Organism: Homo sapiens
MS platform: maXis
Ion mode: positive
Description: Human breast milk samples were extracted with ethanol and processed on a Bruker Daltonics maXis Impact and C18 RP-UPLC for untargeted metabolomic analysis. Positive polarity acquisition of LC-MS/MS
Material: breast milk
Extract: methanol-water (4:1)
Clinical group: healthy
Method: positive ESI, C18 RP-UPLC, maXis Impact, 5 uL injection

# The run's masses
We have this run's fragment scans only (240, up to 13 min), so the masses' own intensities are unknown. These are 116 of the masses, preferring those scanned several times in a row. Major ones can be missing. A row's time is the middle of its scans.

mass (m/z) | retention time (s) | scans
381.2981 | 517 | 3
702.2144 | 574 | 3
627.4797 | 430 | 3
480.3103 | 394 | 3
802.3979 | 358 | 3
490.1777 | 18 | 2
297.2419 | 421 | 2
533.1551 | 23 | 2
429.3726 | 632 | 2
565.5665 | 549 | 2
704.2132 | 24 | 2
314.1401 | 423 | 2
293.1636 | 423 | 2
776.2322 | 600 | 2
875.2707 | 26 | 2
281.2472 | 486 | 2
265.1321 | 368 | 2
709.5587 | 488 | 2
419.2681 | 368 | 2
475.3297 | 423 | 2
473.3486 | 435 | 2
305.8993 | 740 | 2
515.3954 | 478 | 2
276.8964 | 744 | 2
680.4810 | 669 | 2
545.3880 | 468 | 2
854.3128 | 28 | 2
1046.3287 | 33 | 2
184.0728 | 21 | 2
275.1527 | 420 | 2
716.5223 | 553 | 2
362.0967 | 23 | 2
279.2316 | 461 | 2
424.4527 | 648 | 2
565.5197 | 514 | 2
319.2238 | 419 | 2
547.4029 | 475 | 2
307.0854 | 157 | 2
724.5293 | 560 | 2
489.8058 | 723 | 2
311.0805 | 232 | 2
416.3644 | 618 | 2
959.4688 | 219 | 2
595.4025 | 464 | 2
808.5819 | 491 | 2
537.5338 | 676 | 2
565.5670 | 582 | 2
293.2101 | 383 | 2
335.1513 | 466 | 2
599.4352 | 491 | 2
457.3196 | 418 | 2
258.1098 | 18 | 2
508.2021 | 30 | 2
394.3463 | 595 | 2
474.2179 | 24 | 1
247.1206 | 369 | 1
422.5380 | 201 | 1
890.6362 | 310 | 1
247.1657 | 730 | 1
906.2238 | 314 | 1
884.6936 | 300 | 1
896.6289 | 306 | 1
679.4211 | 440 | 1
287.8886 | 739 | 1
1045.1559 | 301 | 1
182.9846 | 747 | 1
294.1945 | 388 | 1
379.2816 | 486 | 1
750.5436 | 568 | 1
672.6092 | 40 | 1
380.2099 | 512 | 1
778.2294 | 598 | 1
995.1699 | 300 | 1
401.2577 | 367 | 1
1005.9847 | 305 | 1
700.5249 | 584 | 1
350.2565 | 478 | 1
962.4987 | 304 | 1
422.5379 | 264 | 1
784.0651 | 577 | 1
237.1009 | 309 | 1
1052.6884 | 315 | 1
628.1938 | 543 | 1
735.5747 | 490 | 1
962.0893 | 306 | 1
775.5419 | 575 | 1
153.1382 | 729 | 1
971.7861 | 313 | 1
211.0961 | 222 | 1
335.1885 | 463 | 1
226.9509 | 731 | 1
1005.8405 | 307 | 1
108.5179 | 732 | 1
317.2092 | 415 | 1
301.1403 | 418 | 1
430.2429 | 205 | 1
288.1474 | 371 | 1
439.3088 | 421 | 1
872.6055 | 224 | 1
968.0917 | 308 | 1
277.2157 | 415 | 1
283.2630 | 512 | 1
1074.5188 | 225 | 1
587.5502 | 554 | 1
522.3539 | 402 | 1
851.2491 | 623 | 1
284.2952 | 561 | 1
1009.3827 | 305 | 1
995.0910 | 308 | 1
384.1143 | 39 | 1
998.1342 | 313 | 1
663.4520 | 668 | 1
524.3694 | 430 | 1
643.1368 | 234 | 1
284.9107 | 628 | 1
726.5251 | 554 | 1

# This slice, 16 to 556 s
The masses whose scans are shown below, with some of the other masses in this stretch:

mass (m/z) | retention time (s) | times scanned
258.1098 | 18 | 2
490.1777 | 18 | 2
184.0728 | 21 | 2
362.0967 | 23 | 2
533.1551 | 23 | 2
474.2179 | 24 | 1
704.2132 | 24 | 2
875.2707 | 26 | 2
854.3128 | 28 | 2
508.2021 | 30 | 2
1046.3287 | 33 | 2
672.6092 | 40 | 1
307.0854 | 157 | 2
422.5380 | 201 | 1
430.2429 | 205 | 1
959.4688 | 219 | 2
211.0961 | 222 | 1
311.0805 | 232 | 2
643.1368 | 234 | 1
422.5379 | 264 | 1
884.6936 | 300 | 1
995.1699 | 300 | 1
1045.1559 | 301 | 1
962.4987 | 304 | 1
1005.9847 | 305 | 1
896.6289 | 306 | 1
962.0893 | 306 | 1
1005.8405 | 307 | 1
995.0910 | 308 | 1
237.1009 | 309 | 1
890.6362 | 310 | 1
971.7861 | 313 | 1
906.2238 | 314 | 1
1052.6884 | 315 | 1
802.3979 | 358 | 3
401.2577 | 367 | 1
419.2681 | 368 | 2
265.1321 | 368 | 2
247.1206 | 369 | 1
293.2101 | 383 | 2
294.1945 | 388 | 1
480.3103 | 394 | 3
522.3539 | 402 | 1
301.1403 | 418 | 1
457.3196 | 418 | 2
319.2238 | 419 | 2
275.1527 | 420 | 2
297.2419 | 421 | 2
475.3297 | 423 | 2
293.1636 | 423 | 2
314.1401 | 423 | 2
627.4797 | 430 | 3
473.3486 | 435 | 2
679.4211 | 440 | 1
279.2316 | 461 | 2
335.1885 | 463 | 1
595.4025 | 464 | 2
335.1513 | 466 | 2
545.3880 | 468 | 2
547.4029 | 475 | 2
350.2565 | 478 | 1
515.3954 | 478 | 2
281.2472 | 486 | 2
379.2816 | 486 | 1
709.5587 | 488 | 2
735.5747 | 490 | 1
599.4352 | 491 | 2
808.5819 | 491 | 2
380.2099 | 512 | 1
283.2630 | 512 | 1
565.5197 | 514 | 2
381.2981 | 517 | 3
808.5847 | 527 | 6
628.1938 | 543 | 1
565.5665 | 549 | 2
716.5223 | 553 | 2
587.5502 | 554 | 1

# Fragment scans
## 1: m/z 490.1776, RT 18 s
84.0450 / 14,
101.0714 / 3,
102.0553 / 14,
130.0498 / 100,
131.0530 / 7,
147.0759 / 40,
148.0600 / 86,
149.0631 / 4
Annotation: Likely magnesium adduct ion: MgC17H30N4O11+.

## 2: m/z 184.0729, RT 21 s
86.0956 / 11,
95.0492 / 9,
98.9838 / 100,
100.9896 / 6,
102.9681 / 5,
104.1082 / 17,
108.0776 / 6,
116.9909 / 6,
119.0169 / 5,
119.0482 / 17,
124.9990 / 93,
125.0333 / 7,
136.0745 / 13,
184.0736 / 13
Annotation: The ion is C5H15NO4P+. This scan alone may not settle the call.
Peak formulas, by exact mass: 184.0736 = C5H15NO4P+ (precursor); 124.9990 = C2H6O4P+; 98.9838 = H4O4P+; 86.0956 = C5H12N+

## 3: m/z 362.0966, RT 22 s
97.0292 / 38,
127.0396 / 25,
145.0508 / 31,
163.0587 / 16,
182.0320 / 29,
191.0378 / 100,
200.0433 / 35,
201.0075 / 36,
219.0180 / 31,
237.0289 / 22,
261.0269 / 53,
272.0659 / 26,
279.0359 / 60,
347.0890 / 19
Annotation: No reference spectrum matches. No confident formula. Precursor loses C6H10O5 to 200.0433, C6H12O6 to 182.0320. Small ions: 127.0396 C6H7O3+, 97.0292 C5H5O2+.

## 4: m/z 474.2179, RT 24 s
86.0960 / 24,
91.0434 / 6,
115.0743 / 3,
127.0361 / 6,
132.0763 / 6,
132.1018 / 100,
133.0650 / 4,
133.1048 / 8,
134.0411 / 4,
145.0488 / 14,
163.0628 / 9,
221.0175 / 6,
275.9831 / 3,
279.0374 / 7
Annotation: Tentative composition C18H36NO13+. This ion alone may not settle the call.
Peak formulas, by exact mass: 145.0488 = C6H9O4+; 132.1018 = C6H14NO2+; 86.0960 = C5H12N+

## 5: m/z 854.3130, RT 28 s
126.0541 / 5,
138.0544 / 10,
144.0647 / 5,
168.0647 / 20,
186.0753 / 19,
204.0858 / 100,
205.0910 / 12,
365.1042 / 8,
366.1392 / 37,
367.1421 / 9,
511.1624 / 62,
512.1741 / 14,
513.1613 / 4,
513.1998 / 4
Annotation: Ion C32H56NO25+, likely [M+H]+ of C32H55NO25; structure open. This scan alone may not settle the call.
Candidates for C32H55NO25 [M+H]+, with the chance of each: CC(=O)NC1C(OC2C(CO)OC(OC3C(CO)OC(O)C(O)C3O)C(O)C2O)OC(CO)C(OC2OC(CO)C(O)C(O)C2O)C1OC1OC(C)C(O)C(O)C1O: 0.05; Glycan LNFP III, CC(=O)NC1C(OC2C(O)C(CO)OC(OC3C(CO)OC(O)C(O)C3O)C2O)OC(CO)C(OC2OC(CO)C(O)C(O)C2O)C1OC1OC(C)C(O)C(O)C1O: 0.05; Glycan LNFP I, CC(=O)NC1C(OC2C(O)C(CO)OC(OC3C(CO)OC(O)C(O)C3O)C2O)OC(CO)C(O)C1OC1OC(CO)C(O)C(O)C1OC1OC(C)C(O)C(O)C1O: 0.04; Lacto-N-fucopentaose-2, CC(=O)NC1C(OC2C(O)C(CO)OC(OC(C(O)CO)C(O)C(O)C=O)C2O)OC(CO)C(OC2OC(C)C(O)C(O)C2O)C1OC1OC(CO)C(O)C(O)C1O: 0.04; CC(=O)NC1C(OC2C(O)C(CO)OC(OC3C(CO)OC(O)C(O)C3O)C2O)OC(CO)C(OC2OC(C)C(O)C(O)C2O)C1OC1OC(CO)C(O)C(O)C1O: 0.03; none of these: 0.79
Peak formulas, by exact mass: 512.1741 = C20H32O15+•; 366.1392 = C14H24NO10+; 204.0858 = C8H14NO5+; 186.0753 = C8H12NO4+; 168.0647 = C8H10NO3+; 144.0647 = C6H10NO3+; 138.0544 = C7H8NO2+; 126.0541 = C6H8NO2+

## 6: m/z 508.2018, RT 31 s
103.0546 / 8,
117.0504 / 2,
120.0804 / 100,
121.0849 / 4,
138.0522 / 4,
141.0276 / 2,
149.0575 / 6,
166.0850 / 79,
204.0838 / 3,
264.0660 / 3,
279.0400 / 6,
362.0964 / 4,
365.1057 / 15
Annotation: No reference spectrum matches. No confident formula. Small ions: 120.0804 C8H10N+, 103.0546 C8H7+. Possible markers: 120.0804 (phenylalanine immonium).

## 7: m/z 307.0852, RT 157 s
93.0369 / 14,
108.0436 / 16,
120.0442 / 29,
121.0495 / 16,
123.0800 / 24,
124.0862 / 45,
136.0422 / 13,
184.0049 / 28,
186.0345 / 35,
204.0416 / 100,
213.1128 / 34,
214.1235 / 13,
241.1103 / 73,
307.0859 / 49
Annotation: The ion is C13H15N4O3S+.
Peak formulas, by exact mass: 307.0859 = C13H15N4O3S+ (precursor); 213.1128 = C12H13N4+; 186.0345 = C8H10O3S+•; 184.0049 = C5H4N4O2S+•; 136.0422 = C4H10NO2S+; 124.0862 = C6H10N3+; 123.0800 = C8H11O+; 120.0442 = C7H6NO+; 108.0436 = C6H6NO+; 93.0369 = C3H9OS+

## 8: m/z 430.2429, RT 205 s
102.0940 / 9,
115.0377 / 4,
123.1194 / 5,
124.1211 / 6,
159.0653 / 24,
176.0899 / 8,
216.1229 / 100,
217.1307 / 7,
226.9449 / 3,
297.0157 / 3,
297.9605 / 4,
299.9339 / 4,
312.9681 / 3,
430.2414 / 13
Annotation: Tentative composition C21H36NO8+. This scan alone may not settle the call.
Peak formulas, by exact mass: 430.2414 = C21H36NO8+ (precursor); 216.1229 = C10H18NO4+; 159.0653 = C7H11O4+

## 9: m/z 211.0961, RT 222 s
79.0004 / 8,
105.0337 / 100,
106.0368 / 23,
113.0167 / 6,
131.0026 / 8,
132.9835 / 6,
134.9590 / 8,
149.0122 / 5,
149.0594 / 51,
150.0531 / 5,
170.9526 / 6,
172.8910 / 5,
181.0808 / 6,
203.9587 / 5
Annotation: Tentatively 2-(2-Hydroxyethoxy)ethyl benzoate, O=C(OCCOCCO)c1ccccc1 (C11H14O4, [M+H]+). Likely class: Benzene and substituted derivatives. This scan alone may not settle the call.
Candidates for C11H14O4 [M+H]+, with the chance of each: 2-(2-Hydroxyethoxy)ethyl benzoate, O=C(OCCOCCO)c1ccccc1: 0.66; none of these: 0.34
Peak formulas, by exact mass: 149.0594 = C9H9O2+; 105.0337 = C7H5O+

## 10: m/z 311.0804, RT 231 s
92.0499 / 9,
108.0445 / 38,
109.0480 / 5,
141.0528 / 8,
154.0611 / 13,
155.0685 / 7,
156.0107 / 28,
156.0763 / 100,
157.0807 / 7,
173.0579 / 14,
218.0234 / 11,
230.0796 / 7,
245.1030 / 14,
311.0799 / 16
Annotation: Likely Sulfadimethoxine, COc1cc(NS(=O)(=O)c2ccc(N)cc2)nc(OC)n1 (C12H14N4O4S, [M+H]+).
Candidates for C12H14N4O4S [M+H]+, with the chance of each: Sulfadimethoxine, COc1cc(NS(=O)(=O)c2ccc(N)cc2)nc(OC)n1: 0.79; sulphamoprine, COc1cc(OC)nc(NS(=O)(=O)c2ccc(N)cc2)n1: 0.09; Sulfadoxine, COc1ncnc(NS(=O)(=O)c2ccc(N)cc2)c1OC: 0.05; none of these: 0.07
Peak formulas, by exact mass: 311.0799 = C12H15N4O4S+ (precursor); 245.1030 = C12H13N4O2+; 218.0234 = C6H8N3O4S+ (*S(=O)(=O)Nc1cc(OC)nc(OC)n1); 173.0579 = C9H7N3O+•; 156.0763 = C6H10N3O2+ (*Nc1cc(OC)nc(OC)n1); 156.0107 = C6H6NO2S+ (*S(=O)(=O)c1ccc(N)cc1); 154.0611 = C6H8N3O2+ (*Nc1cc(OC)nc(OC)n1); 108.0445 = C6H6NO+; 92.0499 = C6H6N+ (*c1ccc(N)cc1)

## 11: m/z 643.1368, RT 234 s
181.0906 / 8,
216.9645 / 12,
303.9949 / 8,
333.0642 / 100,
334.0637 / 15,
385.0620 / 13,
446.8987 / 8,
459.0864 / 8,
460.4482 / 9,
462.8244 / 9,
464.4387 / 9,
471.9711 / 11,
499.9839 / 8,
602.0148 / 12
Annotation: Comes out with scan 10, and together they fit one molecule, C12H14N4O4S, as [M+H]+ there and [2M+Na]+ here. So this ion is probably C24H28N8NaO8S2+.

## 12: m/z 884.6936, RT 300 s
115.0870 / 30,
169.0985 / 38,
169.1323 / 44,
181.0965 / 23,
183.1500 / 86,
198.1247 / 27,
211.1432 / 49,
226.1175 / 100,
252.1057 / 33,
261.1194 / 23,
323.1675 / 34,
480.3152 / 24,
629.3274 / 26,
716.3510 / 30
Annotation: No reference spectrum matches. No confident formula. Small ions: 115.0870 C5H11N2O+.

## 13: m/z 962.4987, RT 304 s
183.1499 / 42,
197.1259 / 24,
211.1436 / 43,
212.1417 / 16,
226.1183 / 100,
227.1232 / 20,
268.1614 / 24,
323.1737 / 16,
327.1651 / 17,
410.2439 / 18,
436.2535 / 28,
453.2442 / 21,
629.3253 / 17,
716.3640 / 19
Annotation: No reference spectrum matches. No confident formula.

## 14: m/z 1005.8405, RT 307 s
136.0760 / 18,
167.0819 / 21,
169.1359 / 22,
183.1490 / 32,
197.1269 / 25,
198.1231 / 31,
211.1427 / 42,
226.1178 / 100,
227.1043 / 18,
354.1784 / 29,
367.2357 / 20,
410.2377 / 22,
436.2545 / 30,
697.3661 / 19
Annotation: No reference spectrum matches. No confident formula. Small ions: 136.0760 C8H10NO+. Possible markers: 136.0760 (tyrosine immonium).

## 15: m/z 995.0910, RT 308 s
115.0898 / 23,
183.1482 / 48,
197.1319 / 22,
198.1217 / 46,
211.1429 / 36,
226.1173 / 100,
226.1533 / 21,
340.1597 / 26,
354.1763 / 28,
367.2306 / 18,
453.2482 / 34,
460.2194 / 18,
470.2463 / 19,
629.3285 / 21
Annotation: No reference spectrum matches. No confident formula.

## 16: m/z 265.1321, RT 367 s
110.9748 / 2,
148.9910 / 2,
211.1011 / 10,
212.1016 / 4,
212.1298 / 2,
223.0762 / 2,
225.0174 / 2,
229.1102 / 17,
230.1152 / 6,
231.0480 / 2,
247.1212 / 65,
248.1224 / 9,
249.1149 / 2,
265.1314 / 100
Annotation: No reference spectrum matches. No confident formula. Precursor loses H2O to 247.1212, 2 H2O to 229.1102, 3 H2O to 211.1011.

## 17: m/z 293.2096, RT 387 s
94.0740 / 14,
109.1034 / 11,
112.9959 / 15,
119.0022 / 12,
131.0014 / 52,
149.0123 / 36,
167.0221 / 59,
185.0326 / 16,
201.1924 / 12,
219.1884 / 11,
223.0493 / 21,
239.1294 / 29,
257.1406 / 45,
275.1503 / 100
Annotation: Tentative composition C18H29O3+. This scan alone may not settle the call. Some main peaks are unassigned, so the spectrum may be mixed.

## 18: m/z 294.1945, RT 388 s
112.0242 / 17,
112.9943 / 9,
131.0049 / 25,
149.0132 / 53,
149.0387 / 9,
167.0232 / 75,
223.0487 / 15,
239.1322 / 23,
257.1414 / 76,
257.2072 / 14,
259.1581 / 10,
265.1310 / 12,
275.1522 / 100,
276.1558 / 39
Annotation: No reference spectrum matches. No confident formula. Precursor loses H2O + NH3 to 259.1581.

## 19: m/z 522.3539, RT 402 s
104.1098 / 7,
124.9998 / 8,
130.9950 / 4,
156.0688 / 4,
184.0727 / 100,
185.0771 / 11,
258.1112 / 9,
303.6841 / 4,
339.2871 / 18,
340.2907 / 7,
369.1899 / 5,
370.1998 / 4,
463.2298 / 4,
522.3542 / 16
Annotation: The ion is C26H53NO7P+. This scan alone may not settle the call.
Peak formulas, by exact mass: 522.3542 = C26H53NO7P+ (precursor); 184.0727 = C5H15NO4P+; 124.9998 = C2H6O4P+

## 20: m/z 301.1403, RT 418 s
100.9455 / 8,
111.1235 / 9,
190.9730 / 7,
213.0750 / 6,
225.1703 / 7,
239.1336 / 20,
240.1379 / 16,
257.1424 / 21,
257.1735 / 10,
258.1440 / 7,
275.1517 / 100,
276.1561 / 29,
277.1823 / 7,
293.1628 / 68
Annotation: The ion is C16H22NaO4+. This ion alone may not settle the call. Some main peaks are unassigned, so the spectrum may be mixed.

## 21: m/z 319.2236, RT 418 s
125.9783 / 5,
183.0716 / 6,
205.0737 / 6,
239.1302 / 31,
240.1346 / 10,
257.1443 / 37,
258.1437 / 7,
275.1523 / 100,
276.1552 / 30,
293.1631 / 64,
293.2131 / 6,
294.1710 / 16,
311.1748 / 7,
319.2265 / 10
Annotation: The ion is C18H32NaO3+. This ion alone may not settle the call. Some main peaks are unassigned, so the spectrum may be mixed.

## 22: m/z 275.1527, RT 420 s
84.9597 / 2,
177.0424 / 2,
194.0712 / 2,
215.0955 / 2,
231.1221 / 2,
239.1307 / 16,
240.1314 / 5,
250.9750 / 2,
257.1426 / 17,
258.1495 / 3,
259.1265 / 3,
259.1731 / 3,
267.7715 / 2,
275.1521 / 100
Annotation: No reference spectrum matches. No confident formula. Precursor loses H2O to 257.1426, 2 H2O to 239.1307.

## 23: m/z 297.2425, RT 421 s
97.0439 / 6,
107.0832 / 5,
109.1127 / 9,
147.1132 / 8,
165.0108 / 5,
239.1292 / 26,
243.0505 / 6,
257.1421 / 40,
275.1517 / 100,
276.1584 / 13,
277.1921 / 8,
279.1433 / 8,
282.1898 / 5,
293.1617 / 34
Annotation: Tentative composition C18H33O3+. This scan alone may not settle the call. Some main peaks are unassigned, so the spectrum may be mixed.

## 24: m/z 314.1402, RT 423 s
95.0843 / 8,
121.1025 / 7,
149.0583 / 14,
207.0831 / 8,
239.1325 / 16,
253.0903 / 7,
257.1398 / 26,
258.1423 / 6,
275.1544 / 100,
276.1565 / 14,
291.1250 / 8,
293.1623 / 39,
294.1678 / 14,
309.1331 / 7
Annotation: Tentative composition C18H20NO4+. This scan alone may not settle the call. Some main peaks are unassigned, so the spectrum may be mixed.

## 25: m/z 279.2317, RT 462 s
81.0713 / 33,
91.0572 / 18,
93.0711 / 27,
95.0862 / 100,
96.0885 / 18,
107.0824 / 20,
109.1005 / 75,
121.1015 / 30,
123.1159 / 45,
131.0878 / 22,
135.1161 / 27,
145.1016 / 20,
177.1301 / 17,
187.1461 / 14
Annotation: The ion is C18H31O2+. This scan alone may not settle the call.
Peak formulas, by exact mass: 145.1016 = C11H13+; 135.1161 = C10H15+; 123.1159 = C9H15+; 121.1015 = C9H13+; 109.1005 = C8H13+; 95.0862 = C7H11+

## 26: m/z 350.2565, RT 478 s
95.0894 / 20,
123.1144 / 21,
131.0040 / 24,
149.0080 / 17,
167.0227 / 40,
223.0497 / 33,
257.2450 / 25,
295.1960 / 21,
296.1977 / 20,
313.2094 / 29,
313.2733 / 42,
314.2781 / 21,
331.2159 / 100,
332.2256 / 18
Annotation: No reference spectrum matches. No confident formula.

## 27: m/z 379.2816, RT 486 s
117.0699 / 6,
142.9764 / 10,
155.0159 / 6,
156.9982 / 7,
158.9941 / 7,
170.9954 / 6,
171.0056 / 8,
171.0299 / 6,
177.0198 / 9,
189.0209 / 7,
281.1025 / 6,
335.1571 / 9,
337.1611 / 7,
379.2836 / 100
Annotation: The ion is C21H40NaO4+. This ion alone may not settle the call.

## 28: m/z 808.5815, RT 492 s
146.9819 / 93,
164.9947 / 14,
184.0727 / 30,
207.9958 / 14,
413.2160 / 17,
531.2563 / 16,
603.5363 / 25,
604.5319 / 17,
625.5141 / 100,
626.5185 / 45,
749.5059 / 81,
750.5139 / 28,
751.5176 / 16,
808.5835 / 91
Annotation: The ion is C44H84NNaO8P+.
Peak formulas, by exact mass: 808.5835 = C44H84NNaO8P+ (precursor); 750.5139 = C41H76NaO8P+•; 749.5059 = C41H75NaO8P+; 603.5363 = C39H71O4+; 146.9819 = C2H5NaO4P+

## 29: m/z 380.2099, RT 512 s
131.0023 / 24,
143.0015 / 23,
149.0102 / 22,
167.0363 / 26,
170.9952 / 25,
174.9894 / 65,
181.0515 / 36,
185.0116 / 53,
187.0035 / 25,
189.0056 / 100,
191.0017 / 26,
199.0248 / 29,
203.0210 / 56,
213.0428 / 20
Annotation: Reads as metal adduct ion.

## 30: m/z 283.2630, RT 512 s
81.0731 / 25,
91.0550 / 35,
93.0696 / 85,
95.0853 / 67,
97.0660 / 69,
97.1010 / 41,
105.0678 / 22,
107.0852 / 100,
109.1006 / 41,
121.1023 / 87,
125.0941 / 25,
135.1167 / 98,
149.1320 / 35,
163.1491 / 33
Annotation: Ion C18H35O2+, likely [M+H]+ of C18H34O2; structure open.
Peak formulas, by exact mass: 149.1320 = C11H17+; 135.1167 = C10H15+; 109.1006 = C8H13+; 107.0852 = C8H11+; 97.1010 = C7H13+; 95.0853 = C7H11+; 93.0696 = C7H9+; 91.0550 = C7H7+

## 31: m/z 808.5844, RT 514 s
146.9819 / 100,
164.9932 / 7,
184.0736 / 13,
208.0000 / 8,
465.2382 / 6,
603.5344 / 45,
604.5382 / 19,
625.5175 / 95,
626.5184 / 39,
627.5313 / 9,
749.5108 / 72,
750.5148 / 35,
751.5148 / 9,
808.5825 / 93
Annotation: The ion is C44H84NNaO8P+. Likely class: Glycerophospholipids.
Peak formulas, by exact mass: 749.5108 = C41H75NaO8P+; 465.2382 = C23H39NaO6P+; 164.9932 = C2H7NaO5P+; 146.9819 = C2H5NaO4P+

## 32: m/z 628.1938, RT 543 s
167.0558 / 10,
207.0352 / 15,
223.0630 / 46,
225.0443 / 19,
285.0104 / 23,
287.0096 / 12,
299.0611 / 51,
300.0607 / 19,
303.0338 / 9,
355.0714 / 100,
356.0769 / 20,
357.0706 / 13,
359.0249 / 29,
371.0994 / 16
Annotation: Reads as siloxane background ion.

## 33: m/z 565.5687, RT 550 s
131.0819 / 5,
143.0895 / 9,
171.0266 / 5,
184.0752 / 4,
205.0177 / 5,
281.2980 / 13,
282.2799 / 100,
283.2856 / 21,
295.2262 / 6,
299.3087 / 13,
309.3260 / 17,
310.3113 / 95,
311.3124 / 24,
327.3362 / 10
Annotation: Likely N-[2-(hexadecanoylamino)ethyl]octadecanamide, CCCCCCCCCCCCCCCCCC(=O)NCCNC(=O)CCCCCCCCCCCCCCC or a close isomer (C36H72N2O2, [M+H]+).
Peak formulas, by exact mass: 327.3362 = C20H43N2O+; 310.3113 = C20H40NO+; 309.3260 = C20H41N2+; 282.2799 = C18H36NO+; 131.0819 = C5H11N2O2+

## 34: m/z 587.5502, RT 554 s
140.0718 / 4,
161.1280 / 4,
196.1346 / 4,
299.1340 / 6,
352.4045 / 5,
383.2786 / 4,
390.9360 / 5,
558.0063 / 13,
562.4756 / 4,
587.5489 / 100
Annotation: Comes out with scan 33, and the two masses fit one molecule, C36H72N2O2, as [M+H]+ there and [M+Na]+ here. So this ion is probably C36H72N2NaO2+.

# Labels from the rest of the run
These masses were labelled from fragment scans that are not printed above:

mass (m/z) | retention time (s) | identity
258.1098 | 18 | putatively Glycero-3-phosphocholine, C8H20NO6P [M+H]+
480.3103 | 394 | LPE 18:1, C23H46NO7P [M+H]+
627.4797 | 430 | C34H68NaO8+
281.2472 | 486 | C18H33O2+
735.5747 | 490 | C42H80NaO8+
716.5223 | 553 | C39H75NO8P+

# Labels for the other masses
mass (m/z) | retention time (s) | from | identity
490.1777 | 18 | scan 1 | probably a magnesium adduct ion
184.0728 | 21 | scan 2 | probably C5H15NO4P+
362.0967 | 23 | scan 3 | unknown
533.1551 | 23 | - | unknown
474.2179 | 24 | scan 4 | tentatively C18H36NO13+
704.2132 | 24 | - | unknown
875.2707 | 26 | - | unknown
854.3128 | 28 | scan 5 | probably C32H55NO25 [M+H]+
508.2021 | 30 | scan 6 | unknown
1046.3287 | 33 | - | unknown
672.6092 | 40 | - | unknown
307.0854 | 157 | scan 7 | C13H15N4O3S+
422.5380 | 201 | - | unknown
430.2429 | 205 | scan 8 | tentatively C21H36NO8+
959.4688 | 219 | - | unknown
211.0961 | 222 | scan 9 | tentatively 2-(2-Hydroxyethoxy)ethyl benzoate, C11H14O4 [M+H]+, usually a lab contaminant
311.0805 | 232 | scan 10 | likely Sulfadimethoxine, C12H14N4O4S [M+H]+, often an added standard
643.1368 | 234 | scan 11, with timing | probably [2M+Na]+ of the molecule that gives 311.0805 (likely Sulfadimethoxine), often an added standard
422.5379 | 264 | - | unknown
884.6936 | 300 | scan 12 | unknown
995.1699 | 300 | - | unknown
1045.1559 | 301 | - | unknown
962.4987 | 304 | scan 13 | unknown
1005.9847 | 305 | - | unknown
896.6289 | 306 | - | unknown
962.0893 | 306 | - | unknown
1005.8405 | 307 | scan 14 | unknown
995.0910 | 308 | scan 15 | unknown
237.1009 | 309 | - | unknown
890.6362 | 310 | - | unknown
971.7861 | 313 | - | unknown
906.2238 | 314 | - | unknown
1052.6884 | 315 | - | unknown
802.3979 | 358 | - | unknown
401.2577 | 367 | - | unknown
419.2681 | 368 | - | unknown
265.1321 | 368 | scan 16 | unknown
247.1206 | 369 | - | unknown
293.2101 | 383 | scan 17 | tentatively C18H29O3+ (the spectrum may be mixed)
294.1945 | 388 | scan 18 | unknown
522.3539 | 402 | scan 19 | probably C26H53NO7P+
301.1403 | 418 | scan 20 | probably C16H22NaO4+ (the spectrum may be mixed)
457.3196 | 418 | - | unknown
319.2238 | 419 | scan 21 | probably C18H32NaO3+ (the spectrum may be mixed)
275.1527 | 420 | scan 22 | unknown
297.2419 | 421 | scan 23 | tentatively C18H33O3+ (the spectrum may be mixed)
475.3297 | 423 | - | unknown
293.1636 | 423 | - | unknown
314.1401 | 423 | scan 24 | tentatively C18H20NO4+ (the spectrum may be mixed)
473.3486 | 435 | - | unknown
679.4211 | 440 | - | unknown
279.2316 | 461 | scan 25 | probably C18H31O2+
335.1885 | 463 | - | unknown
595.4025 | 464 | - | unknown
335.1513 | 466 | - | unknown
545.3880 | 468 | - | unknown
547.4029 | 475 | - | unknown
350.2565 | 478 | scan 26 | unknown
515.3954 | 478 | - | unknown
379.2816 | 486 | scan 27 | probably C21H40NaO4+
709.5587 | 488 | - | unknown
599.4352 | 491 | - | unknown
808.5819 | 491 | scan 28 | C44H84NNaO8P+
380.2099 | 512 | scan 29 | probably a metal adduct ion
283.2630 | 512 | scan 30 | probably C18H34O2 [M+H]+
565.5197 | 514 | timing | probably [2M+H]+ of the molecule that gives 283.2630 (C18H34O2)
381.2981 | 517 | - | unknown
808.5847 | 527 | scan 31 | C44H84NNaO8P+
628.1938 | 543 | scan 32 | probably a siloxane background ion
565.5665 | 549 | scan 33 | likely N-[2-(hexadecanoylamino)ethyl]octadecanamide or an isomer, C36H72N2O2 [M+H]+, usually a lab contaminant
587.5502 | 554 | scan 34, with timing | probably [M+Na]+ of the molecule that gives 565.5665 (likely N-[2-(hexadecanoylamino)ethyl]octadecanamide or an isomer), usually a lab contaminant

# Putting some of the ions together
- At 232 s, 2 masses probably come from one molecule, likely Sulfadimethoxine (C12H14N4O4S), often an added standard: 311.0805 [M+H]+ and 643.1368 [2M+Na]+.
- At 512 s, 2 masses probably come from one molecule, C18H34O2: 283.2630 [M+H]+ and 565.5197 [2M+H]+.
- At 549 s, 2 masses probably come from one molecule, likely N-[2-(hexadecanoylamino)ethyl]octadecanamide or an isomer (C36H72N2O2), usually a lab contaminant: 565.5665 [M+H]+ and 587.5502 [M+Na]+.